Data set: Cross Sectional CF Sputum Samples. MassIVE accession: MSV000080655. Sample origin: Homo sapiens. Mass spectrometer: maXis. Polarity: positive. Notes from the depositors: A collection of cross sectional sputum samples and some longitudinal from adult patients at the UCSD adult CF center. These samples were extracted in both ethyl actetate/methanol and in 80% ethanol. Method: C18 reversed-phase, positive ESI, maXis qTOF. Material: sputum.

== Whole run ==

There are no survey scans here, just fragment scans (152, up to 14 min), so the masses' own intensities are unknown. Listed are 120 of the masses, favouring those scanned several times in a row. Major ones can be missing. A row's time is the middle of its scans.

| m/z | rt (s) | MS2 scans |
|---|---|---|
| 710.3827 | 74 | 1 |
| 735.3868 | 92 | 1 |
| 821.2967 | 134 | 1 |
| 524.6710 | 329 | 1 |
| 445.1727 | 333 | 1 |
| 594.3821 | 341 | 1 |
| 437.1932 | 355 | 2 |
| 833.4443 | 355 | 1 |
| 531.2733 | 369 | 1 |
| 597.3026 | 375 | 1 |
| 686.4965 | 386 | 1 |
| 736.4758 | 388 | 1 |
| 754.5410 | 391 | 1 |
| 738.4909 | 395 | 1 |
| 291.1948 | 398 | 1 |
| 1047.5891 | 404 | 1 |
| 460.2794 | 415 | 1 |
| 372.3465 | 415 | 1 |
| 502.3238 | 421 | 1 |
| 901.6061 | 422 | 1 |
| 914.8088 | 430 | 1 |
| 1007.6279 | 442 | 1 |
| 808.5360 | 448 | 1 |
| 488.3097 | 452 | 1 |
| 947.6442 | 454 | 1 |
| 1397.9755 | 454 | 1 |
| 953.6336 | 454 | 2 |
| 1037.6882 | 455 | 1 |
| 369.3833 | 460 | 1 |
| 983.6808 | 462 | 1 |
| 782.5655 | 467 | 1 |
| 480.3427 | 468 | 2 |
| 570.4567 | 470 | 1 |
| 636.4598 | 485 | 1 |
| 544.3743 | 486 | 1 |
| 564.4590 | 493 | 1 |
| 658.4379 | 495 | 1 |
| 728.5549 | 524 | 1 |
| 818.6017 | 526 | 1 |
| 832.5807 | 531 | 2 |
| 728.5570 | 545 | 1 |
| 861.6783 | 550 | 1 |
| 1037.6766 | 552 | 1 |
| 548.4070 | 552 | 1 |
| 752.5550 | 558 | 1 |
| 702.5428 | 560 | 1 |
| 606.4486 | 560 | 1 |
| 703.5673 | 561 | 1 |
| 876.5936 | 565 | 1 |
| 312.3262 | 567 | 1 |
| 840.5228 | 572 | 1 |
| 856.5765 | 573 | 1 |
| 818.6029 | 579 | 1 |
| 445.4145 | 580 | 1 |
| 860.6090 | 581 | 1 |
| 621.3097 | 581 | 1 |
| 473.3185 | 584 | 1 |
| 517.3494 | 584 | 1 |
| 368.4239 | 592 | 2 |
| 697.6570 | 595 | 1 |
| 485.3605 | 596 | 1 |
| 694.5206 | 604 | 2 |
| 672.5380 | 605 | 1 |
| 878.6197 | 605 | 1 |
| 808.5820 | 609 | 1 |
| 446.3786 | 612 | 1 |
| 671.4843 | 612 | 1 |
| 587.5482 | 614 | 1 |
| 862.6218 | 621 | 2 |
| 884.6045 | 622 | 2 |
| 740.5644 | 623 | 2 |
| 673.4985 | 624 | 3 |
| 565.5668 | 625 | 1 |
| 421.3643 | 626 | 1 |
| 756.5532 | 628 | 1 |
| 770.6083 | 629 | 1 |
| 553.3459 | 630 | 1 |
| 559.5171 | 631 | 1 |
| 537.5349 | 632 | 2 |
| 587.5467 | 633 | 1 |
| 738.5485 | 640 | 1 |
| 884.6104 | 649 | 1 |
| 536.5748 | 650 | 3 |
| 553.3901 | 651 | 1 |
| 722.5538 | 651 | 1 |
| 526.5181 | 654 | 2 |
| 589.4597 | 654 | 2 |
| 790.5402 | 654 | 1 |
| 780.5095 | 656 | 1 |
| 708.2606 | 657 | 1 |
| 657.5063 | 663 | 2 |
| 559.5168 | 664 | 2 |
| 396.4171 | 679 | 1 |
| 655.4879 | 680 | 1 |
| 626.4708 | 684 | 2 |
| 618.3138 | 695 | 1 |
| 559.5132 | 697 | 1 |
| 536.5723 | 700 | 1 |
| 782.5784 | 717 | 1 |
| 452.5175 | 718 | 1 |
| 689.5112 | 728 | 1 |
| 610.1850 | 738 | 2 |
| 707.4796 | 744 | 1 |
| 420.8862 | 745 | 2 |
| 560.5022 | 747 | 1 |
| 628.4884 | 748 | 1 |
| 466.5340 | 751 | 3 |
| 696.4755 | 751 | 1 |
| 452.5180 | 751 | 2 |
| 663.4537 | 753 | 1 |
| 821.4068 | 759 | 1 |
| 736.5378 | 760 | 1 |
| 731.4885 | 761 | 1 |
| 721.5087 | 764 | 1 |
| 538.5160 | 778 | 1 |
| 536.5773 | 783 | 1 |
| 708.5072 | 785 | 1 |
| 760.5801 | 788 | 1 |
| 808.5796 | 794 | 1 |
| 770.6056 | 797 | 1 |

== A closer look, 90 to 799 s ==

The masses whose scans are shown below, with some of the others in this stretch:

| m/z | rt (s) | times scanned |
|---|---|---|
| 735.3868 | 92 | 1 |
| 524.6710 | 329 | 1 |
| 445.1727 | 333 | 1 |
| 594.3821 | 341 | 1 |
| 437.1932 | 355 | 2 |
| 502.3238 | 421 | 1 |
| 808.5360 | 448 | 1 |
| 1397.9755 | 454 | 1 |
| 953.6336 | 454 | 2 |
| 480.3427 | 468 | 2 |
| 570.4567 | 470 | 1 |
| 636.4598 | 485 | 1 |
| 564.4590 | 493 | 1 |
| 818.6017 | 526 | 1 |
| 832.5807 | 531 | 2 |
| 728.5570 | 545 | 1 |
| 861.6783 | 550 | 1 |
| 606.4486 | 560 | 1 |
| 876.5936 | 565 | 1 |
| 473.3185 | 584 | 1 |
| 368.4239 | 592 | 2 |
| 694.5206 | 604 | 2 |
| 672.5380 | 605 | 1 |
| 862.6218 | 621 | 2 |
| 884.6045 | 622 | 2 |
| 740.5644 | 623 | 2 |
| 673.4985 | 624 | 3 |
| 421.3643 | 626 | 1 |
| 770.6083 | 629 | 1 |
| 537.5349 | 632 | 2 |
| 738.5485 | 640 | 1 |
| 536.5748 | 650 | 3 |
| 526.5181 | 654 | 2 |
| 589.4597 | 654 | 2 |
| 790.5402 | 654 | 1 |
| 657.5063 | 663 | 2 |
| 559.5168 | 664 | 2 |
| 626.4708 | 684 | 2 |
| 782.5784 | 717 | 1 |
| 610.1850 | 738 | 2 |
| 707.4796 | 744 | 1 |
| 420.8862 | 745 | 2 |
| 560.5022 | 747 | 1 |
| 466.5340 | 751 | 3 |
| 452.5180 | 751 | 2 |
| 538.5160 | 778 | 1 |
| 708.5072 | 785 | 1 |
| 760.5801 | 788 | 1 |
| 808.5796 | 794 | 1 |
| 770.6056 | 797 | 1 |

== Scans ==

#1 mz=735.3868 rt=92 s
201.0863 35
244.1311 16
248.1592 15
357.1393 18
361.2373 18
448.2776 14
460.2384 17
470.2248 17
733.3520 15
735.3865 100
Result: Unknown.

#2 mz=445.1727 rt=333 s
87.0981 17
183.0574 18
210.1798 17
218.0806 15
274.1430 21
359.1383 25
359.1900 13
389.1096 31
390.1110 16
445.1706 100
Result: Best ion formula, uncertain: C24H26N2NaO5+. This ion alone may not settle the call. Estimated probability 0.70.
Assigned peaks:
- m/z 218.0806 C12H12NO3+
- m/z 359.1900 C24H25NO2+•
- m/z 389.1096 C20H18N2NaO5+ (loss of C4H8)
- m/z 445.1706 C24H26N2NaO5+ (precursor)

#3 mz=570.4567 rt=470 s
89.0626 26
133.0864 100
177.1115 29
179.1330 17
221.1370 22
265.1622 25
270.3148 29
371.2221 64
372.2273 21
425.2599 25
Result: Best ion formula, uncertain: C29H64NO9+. Much of the strong signal is not assigned to this ion.

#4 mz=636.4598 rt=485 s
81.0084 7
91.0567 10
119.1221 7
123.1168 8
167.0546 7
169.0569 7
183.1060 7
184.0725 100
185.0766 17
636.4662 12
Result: Level 3: PC 25:0 | C33H66NO8P | [M+H]+.
Assigned peaks:
- m/z 123.1168 C9H15+
- m/z 636.4662 C33H67NO8P+ (precursor)

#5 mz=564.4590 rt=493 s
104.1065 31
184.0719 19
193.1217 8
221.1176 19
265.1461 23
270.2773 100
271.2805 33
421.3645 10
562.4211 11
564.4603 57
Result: By mass alone: 104.1065 C5H14NO+. Often a marker: 104.1065 (choline); isomers are possible.

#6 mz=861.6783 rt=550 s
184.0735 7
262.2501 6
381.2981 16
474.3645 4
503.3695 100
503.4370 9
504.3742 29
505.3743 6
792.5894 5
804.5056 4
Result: Best ion formula, uncertain: C52H94O7P+. This ion alone may not settle the call.

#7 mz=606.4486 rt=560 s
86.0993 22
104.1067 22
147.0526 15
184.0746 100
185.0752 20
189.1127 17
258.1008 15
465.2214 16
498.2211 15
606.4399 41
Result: Level 3: LPC 24:1 | C32H64NO7P | [M+H]+.
Assigned peaks:
- m/z 104.1067 C5H14NO+
- m/z 189.1127 C9H17O4+
- m/z 258.1008 C12H19O4P+•

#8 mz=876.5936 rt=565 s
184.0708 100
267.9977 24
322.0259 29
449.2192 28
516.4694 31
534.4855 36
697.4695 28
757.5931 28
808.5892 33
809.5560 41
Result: Best ion formula, uncertain: C46H87NO12P+. Estimated probability 0.55.
Assigned peaks:
- m/z 267.9977 C7H9O9P+•
- m/z 534.4855 C34H64NO3+
- m/z 809.5560 C42H82O12P+ (loss of C4H5N)

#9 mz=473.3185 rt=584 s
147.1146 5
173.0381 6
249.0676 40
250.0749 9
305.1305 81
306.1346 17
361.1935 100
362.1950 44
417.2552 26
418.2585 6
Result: Likely formula C29H45O3P ([M+H]+, ion C29H46O3P+). Estimated probability 0.92.
Assigned peaks:
- m/z 249.0676 C13H14O3P+
- m/z 305.1305 C17H22O3P+
- m/z 361.1935 C21H30O3P+
- m/z 417.2552 C25H38O3P+ (loss of C4H8)
Structure candidates for C29H45O3P [M+H]+, most likely first:
- CC(C)(C)c1ccc(OP(C)(=O)Oc2ccc(C(C)(C)C)cc2C(C)(C)C)c(C(C)(C)C)c1, p=25%
- bis(2,4-ditert-butylphenyl) methyl phosphite, COP(Oc1ccc(C(C)(C)C)cc1C(C)(C)C)Oc1ccc(C(C)(C)C)cc1C(C)(C)C, p=14%
- Cc1cc(C(C)(C)C)c(OP(O)Oc2ccc(C(C)(C)C)cc2C(C)(C)C)c(C(C)(C)C)c1, p=11%
- something else, p=50%

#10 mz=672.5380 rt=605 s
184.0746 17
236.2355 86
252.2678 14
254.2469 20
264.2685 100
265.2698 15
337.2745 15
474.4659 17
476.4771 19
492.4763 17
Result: HexCer 32:1;O2, C38H73NO8, [M+H]+; hexosylceramide by its class-specific fragments.
Assigned peaks:
- m/z 252.2678 C17H34N+
- m/z 254.2469 C16H32NO+
- m/z 264.2685 C18H34N+
- m/z 337.2745 C21H37O3+
- m/z 474.4659 C32H60NO+
- m/z 492.4763 C32H62NO2+

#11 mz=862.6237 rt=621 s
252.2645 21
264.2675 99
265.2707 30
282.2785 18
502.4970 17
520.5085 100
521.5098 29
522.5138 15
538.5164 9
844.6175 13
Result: Tentative: Hex2Cer 18:1;O2/16:0 (C46H87NO13, [M+H]+).
Assigned peaks:
- m/z 264.2675 C18H34N+
- m/z 282.2785 C18H36NO+
- m/z 502.4970 C34H64NO+
- m/z 520.5085 C34H66NO2+
- m/z 538.5164 C34H68NO3+
- m/z 844.6175 C46H86NO12+ (loss of H2O)

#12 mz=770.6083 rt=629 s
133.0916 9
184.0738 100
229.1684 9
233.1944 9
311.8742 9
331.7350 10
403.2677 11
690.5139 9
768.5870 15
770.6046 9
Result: ether phosphatidylcholine; PC O-36:3; C44H84NO7P; [M+H]+.

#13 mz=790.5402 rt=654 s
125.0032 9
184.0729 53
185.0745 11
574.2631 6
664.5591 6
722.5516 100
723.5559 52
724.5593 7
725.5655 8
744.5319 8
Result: Best ion formula, uncertain: C45H77NO8P+. Estimated probability 0.74.
Assigned peaks:
- m/z 744.5319 C44H75NO6P+ (loss of CH2O2)

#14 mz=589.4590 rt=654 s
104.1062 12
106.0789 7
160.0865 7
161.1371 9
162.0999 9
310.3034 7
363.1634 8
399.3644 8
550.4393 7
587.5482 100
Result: By mass alone: 104.1062 C5H14NO+.

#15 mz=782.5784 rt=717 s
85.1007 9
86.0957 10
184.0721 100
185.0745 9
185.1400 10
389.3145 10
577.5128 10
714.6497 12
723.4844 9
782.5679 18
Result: By mass alone: 86.0957 C5H12N+, 85.1007 C6H13+.

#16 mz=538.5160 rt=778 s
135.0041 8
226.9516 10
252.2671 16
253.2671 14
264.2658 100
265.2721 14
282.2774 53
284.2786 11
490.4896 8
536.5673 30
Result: [M+H]+ of Cer 18:1;O2/16:0, C34H67NO3 (rule-based lipid annotation).
Assigned peaks:
- m/z 252.2671 C17H34N+
- m/z 282.2774 C18H36NO+

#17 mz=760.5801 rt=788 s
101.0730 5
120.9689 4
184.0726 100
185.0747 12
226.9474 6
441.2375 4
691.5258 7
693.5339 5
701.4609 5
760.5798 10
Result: [M+H]+ of PC 34:1, C42H82NO8P (rule-based lipid annotation).
Assigned peaks:
- m/z 120.9689 C2H2O4P+
- m/z 691.5258 C38H76O8P+ (loss of C4H7N)
- m/z 760.5798 C42H83NO8P+ (precursor)

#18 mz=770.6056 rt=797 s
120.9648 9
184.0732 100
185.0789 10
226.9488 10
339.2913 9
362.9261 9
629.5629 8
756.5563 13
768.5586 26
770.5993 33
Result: Level 3: PC O-36:3 | C44H84NO7P | [M+H]+.
Assigned peaks:
- m/z 629.5629 C38H78O4P+
- m/z 770.5993 C44H85NO7P+ (precursor)

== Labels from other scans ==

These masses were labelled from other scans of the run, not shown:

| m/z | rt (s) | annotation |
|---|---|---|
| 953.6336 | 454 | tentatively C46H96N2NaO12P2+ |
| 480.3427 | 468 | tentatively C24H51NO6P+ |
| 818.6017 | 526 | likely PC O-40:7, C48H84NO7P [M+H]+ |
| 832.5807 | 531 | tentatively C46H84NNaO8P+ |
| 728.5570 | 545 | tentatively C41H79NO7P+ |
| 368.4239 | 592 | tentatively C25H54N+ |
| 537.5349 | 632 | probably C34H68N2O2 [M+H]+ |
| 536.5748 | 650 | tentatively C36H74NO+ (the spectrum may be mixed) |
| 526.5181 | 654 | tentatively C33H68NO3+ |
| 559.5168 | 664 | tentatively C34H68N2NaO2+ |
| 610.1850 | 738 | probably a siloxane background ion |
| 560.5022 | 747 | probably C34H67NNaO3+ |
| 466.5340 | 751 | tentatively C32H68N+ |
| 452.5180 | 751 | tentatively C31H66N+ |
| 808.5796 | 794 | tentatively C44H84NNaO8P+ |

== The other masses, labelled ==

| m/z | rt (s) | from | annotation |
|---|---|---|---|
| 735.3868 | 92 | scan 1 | unassigned |
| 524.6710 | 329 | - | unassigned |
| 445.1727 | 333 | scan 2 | tentatively C24H26N2NaO5+ |
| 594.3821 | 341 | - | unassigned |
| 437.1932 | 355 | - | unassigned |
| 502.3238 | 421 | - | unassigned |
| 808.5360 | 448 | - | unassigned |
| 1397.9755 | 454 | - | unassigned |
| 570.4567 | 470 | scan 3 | tentatively C29H64NO9+ (the spectrum may be mixed) |
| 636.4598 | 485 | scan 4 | PC 25:0, C33H66NO8P [M+H]+ |
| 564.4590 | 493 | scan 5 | unassigned |
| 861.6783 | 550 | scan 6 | tentatively C52H94O7P+ |
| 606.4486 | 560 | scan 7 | LPC 24:1, C32H64NO7P [M+H]+ |
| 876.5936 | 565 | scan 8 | tentatively C46H87NO12P+ |
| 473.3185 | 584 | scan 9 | probably C29H45O3P [M+H]+ |
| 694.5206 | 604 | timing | probably [M+Na]+ of the molecule that gives 672.5380 (HexCer 32:1;O2) |
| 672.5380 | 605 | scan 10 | HexCer 32:1;O2, C38H73NO8 [M+H]+ |
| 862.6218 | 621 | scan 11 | tentatively Hex2Cer 18:1;O2/16:0 or an isomer, C46H87NO13 [M+H]+ |
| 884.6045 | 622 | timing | probably [M+Na]+ of the molecule that gives 862.6218 (tentatively Hex2Cer 18:1;O2/16:0 or an isomer) |
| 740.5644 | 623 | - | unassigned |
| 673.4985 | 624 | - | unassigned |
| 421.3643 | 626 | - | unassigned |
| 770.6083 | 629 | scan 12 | PC O-36:3, C44H84NO7P [M+H]+ |
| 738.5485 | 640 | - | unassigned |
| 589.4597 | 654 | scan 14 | unassigned |
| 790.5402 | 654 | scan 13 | tentatively C45H77NO8P+ |
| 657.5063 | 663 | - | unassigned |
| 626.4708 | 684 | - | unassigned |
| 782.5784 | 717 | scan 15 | unassigned |
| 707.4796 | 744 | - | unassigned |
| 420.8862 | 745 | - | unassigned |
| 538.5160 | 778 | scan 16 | Cer 18:1;O2/16:0, C34H67NO3 [M+H]+ |
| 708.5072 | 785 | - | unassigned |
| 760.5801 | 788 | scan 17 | PC 34:1, C42H82NO8P [M+H]+ |
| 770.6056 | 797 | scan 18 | PC O-36:3, C44H84NO7P [M+H]+ |

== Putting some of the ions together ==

- At 605 s, 2 masses probably come from one molecule, HexCer 32:1;O2 (C38H73NO8): 672.5380 [M+H]+ and 694.5206 [M+Na]+.
- At 621 s, 2 masses probably come from one molecule, tentatively Hex2Cer 18:1;O2/16:0 or an isomer (C46H87NO13): 862.6218 [M+H]+ and 884.6045 [M+Na]+.